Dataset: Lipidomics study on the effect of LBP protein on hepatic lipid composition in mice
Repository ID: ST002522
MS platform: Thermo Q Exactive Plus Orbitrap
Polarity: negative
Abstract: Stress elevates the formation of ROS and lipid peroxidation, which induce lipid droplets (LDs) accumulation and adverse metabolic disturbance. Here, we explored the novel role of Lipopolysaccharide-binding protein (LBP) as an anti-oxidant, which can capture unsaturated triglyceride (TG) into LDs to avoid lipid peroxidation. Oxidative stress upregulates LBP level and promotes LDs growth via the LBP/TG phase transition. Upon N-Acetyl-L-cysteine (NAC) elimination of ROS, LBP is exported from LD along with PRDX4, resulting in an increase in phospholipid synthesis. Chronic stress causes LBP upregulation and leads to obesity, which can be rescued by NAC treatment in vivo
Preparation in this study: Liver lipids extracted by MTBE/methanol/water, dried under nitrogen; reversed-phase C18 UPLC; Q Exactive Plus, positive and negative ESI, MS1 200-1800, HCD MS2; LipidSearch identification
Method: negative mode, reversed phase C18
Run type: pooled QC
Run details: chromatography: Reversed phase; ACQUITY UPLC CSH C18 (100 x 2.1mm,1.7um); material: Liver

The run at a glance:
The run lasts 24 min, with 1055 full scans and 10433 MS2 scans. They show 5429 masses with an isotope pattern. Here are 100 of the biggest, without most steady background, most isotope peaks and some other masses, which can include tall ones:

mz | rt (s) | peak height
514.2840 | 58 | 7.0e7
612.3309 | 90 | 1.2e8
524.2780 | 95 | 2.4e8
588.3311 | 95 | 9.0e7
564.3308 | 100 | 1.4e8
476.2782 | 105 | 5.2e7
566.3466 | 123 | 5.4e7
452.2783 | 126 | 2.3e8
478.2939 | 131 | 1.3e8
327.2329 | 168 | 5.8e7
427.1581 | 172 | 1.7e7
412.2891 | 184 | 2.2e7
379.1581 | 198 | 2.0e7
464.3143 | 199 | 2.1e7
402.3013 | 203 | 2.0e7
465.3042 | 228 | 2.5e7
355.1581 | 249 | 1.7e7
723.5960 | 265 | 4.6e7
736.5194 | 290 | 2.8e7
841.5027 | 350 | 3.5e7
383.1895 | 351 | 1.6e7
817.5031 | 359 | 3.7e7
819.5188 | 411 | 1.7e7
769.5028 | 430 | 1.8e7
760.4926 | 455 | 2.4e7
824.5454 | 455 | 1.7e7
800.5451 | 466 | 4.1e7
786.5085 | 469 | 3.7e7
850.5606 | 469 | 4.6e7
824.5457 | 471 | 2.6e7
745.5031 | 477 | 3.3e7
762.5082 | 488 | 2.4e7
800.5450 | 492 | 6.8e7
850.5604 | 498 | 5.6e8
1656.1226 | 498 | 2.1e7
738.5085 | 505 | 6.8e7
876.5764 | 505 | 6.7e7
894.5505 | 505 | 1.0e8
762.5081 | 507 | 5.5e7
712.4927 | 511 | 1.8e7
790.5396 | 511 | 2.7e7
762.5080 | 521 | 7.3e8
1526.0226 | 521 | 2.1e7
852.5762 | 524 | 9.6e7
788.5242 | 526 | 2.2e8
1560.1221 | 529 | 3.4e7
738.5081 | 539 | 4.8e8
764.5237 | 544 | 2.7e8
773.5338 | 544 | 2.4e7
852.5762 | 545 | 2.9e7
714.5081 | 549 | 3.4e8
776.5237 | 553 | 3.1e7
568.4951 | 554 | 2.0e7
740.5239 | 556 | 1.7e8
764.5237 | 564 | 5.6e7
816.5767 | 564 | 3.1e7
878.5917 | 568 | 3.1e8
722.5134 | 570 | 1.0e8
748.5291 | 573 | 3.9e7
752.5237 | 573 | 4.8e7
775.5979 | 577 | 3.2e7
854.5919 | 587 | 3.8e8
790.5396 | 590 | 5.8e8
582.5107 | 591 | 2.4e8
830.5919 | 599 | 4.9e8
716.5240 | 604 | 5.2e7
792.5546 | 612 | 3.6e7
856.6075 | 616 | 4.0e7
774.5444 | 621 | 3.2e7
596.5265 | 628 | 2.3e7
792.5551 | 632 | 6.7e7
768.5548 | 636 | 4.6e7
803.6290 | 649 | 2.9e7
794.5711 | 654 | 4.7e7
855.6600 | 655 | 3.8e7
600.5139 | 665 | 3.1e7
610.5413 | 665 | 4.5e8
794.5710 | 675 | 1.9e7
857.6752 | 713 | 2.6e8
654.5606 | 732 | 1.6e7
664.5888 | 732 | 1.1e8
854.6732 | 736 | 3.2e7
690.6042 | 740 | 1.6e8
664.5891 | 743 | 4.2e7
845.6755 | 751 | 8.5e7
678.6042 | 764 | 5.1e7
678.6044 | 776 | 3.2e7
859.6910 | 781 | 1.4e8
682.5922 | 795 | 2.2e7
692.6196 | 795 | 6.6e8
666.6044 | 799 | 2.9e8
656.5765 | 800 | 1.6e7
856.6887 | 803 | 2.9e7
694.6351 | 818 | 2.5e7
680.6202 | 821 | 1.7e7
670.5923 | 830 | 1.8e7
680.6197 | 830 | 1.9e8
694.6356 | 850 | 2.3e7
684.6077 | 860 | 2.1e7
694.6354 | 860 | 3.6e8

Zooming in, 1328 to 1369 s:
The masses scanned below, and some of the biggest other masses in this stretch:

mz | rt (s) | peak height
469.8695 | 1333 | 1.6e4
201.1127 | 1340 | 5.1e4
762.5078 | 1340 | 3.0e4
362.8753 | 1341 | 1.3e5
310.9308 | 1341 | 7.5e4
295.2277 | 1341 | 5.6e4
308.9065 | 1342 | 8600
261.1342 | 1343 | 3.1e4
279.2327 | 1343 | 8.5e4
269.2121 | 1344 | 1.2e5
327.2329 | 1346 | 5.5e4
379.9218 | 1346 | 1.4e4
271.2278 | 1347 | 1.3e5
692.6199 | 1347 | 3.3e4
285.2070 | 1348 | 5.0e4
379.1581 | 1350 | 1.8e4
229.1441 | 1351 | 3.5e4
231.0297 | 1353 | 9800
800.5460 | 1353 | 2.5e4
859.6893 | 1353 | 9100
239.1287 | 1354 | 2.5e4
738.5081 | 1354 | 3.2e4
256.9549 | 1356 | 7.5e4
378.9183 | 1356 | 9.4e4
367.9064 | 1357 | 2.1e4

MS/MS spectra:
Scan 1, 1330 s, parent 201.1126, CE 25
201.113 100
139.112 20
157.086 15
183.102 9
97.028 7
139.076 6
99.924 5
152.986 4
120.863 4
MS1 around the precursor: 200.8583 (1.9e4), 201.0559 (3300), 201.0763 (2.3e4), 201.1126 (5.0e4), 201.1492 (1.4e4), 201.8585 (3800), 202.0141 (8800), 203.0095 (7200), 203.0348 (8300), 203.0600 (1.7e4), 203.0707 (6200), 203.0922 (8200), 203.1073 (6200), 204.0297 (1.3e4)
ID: The ion is C10H17O4-. A better scan would help confirm this. The spectrum may be mixed.

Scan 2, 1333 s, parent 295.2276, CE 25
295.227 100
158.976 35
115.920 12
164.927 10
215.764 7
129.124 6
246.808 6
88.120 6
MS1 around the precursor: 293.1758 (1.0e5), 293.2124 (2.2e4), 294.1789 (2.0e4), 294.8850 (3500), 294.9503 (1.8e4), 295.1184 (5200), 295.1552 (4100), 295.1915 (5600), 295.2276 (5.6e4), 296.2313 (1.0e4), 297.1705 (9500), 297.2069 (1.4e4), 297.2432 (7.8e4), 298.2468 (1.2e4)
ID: Ion formula probably C18H31O3-. This ion alone may not settle the call.

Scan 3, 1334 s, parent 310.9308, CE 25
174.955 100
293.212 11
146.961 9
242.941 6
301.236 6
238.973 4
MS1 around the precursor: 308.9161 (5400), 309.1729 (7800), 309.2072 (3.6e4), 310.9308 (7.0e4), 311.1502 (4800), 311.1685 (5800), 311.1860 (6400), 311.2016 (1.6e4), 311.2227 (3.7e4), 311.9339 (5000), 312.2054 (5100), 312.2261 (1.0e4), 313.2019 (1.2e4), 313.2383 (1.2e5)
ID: Likely inorganic or metal-containing ion. The spectrum may be mixed.

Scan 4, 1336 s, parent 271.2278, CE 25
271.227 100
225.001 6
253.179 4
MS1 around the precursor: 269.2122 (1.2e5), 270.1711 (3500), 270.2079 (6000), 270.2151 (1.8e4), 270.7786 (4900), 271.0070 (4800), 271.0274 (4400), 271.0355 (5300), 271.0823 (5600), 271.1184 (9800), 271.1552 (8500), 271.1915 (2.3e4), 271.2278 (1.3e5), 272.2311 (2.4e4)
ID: The ion is C16H31O3-. A better scan would help confirm this.

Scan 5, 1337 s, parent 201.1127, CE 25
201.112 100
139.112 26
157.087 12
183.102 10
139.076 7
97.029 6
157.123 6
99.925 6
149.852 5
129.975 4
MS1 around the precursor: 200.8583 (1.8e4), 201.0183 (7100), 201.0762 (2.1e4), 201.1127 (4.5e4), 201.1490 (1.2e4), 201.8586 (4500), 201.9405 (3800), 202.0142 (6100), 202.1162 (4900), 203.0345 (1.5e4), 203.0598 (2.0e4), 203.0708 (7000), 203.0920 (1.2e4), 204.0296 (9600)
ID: Tentatively Sebacic acid, O=C(O)CCCCCCCCC(=O)O or a related isomer (C10H18O4, [M-H]-). The spectrum may be mixed.
Annotated peaks:
  m/z 97.029 C5H5O2- (loss of C5H12O2)
  m/z 139.076 C8H11O2- (loss of C2H6O2)
  m/z 139.112 C9H15O- (loss of CH2O3)
  m/z 157.087 C8H13O3- (loss of C2H4O)
  m/z 157.123 C9H17O2- (loss of CO2)
  m/z 183.102 C10H15O3- (loss of H2O)
  m/z 201.112 precursor
Chance of each structure for C10H18O4 [M-H]-:
  Sebacic acid, O=C(O)CCCCCCCCC(=O)O (33%)
  none of these (67%)

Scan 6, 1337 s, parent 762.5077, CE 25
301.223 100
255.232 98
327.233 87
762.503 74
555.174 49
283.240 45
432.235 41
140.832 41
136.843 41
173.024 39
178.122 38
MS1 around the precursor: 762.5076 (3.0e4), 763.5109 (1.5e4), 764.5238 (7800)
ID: The ion is C43H73NO8P-. A better scan would help confirm this.

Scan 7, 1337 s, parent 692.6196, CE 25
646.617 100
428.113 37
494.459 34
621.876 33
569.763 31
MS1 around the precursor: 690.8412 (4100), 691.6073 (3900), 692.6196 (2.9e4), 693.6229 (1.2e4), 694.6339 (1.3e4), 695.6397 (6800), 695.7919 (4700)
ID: Ion formula probably C43H82NO5-.

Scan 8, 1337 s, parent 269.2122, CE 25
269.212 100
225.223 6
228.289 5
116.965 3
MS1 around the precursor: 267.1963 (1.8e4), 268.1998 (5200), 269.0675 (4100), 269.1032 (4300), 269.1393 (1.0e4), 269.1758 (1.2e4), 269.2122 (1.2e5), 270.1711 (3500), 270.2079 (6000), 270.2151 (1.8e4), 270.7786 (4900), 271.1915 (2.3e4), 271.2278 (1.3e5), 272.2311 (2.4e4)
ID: Ion formula probably C16H29O3-.

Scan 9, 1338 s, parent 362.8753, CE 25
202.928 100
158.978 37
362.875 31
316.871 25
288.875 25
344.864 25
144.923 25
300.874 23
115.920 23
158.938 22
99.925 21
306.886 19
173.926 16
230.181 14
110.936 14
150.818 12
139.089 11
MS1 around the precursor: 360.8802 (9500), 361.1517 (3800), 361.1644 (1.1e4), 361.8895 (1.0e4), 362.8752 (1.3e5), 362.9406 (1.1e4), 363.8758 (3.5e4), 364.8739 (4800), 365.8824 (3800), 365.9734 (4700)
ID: Likely inorganic or metal-containing ion.

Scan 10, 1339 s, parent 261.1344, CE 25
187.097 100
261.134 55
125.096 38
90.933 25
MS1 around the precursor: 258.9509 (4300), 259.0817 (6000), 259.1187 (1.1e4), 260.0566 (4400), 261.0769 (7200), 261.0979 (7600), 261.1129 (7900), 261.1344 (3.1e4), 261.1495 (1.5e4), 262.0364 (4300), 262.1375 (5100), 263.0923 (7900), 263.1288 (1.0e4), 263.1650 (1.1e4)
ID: Ion formula probably C12H21O6-. The spectrum may be mixed.
Annotated peaks:
  m/z 125.096 C8H13O- (loss of C4H8O5)
  m/z 187.097 C9H15O4- (loss of C3H6O2)
  m/z 261.134 precursor

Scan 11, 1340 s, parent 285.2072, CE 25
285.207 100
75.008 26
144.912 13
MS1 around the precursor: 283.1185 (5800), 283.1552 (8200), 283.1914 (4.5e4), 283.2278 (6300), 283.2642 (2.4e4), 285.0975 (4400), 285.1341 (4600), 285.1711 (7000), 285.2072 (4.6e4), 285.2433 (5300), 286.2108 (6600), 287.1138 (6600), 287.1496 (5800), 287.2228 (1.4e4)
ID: Ion formula probably C16H29O4-. A better scan would help confirm this.
Annotated peaks:
  m/z 75.008 C2H3O3-
  m/z 285.207 precursor
Chance of each structure for C16H30O4 [M-H]-:
  2-tetradecanoyloxyacetic acid, CCCCCCCCCCCCCC(=O)OCC(=O)O (29%)
  none of these (71%)

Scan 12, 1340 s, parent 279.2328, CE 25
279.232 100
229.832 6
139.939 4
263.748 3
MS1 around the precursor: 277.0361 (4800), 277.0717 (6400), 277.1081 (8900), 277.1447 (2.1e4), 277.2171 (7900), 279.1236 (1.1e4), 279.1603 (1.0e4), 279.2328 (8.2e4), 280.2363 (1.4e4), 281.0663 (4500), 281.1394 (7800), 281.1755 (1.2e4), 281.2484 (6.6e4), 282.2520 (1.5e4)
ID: Ion formula probably C18H31O2-. A better scan would help confirm this.

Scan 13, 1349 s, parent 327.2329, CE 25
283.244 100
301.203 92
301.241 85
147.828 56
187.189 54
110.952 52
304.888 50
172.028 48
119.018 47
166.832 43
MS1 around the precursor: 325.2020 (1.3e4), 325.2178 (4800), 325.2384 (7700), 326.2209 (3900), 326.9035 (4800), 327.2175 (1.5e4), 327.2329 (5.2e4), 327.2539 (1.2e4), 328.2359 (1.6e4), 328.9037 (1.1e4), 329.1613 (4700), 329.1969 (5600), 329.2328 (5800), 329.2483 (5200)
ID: Ion formula probably C22H31O2-. A better scan would help confirm this. Much of the strong signal is not assigned to this ion.

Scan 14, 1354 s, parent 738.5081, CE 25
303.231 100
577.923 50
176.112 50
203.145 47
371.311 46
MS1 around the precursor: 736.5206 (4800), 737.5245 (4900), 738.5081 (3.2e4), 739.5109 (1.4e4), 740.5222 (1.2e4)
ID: Ion formula probably C41H73NO8P-. A better scan would help confirm this.

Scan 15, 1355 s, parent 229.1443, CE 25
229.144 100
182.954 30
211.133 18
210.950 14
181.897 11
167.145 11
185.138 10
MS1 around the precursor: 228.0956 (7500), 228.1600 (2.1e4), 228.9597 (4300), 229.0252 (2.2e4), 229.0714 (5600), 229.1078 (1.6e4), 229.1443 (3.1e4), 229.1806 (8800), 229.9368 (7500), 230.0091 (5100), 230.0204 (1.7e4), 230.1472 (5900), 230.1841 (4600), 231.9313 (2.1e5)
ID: The ion is C12H21O4-. A better scan would help confirm this. The spectrum may be mixed.

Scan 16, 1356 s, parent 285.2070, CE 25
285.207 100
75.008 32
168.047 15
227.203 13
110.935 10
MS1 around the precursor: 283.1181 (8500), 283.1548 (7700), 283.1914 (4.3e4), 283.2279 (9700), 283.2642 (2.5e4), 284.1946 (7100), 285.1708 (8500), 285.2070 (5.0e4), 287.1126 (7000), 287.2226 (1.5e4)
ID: Ion formula probably C16H29O4-. A better scan would help confirm this.

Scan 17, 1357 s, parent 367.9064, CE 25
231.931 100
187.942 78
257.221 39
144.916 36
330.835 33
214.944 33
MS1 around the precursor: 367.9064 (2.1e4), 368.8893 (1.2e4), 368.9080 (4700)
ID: Likely inorganic or metal-containing ion.

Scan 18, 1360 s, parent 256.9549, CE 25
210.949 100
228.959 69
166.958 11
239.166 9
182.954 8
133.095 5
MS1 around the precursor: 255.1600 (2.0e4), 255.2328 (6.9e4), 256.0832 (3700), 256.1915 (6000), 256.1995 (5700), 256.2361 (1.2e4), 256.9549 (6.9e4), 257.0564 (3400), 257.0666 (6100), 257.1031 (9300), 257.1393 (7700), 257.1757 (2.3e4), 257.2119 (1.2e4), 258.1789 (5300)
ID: Likely inorganic or metal-containing ion.

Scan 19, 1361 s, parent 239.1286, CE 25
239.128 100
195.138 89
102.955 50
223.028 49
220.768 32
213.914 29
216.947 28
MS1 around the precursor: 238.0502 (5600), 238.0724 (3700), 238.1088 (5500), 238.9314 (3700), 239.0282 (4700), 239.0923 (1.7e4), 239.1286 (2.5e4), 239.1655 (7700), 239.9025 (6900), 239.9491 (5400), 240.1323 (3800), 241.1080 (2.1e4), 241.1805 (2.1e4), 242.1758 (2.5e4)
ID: Ion formula probably C13H19O4-. A better scan would help confirm this. The spectrum may be mixed.

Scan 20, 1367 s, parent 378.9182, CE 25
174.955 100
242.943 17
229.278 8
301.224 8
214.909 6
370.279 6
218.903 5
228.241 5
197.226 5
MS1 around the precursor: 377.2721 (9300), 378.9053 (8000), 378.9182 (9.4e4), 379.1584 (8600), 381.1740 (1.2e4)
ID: Likely inorganic or metal-containing ion. A better scan would help confirm this.

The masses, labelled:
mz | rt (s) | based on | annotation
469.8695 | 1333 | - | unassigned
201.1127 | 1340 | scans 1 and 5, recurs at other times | tentatively Sebacic acid or an isomer, C10H18O4 [M-H]- (the spectrum may be mixed) (perhaps background, or a peak's tail)
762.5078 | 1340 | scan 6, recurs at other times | probably C43H73NO8P- (perhaps background, or a peak's tail)
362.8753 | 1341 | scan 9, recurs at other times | probably an inorganic or metal-containing ion (perhaps background, or a peak's tail)
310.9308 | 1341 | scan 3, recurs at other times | probably an inorganic or metal-containing ion (perhaps background, or a peak's tail)
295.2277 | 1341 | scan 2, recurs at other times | tentatively C18H31O3- (perhaps background, or a peak's tail)
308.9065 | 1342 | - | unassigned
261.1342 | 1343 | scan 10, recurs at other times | tentatively C12H21O6- (the spectrum may be mixed) (perhaps background, or a peak's tail)
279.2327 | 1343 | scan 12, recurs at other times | tentatively C18H31O2- (perhaps background, or a peak's tail)
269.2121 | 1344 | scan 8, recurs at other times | tentatively C16H29O3- (perhaps background, or a peak's tail)
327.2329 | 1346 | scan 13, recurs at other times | tentatively C22H31O2- (the spectrum may be mixed) (perhaps background, or a peak's tail)
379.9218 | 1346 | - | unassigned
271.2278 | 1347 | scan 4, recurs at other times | probably C16H31O3- (perhaps background, or a peak's tail)
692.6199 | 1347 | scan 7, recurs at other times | tentatively C43H82NO5- (perhaps background, or a peak's tail)
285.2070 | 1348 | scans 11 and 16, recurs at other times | tentatively C16H29O4- (perhaps background, or a peak's tail)
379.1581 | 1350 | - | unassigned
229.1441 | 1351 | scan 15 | probably C12H21O4- (the spectrum may be mixed)
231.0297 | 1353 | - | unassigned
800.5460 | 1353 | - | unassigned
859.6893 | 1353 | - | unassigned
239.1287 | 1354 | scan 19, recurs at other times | tentatively C13H19O4- (the spectrum may be mixed) (perhaps background, or a peak's tail)
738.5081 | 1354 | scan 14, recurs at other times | tentatively C41H73NO8P- (perhaps background, or a peak's tail)
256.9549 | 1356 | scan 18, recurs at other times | probably an inorganic or metal-containing ion (perhaps background, or a peak's tail)
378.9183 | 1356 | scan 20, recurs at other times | probably an inorganic or metal-containing ion (perhaps background, or a peak's tail)
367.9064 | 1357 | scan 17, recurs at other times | probably an inorganic or metal-containing ion (perhaps background, or a peak's tail)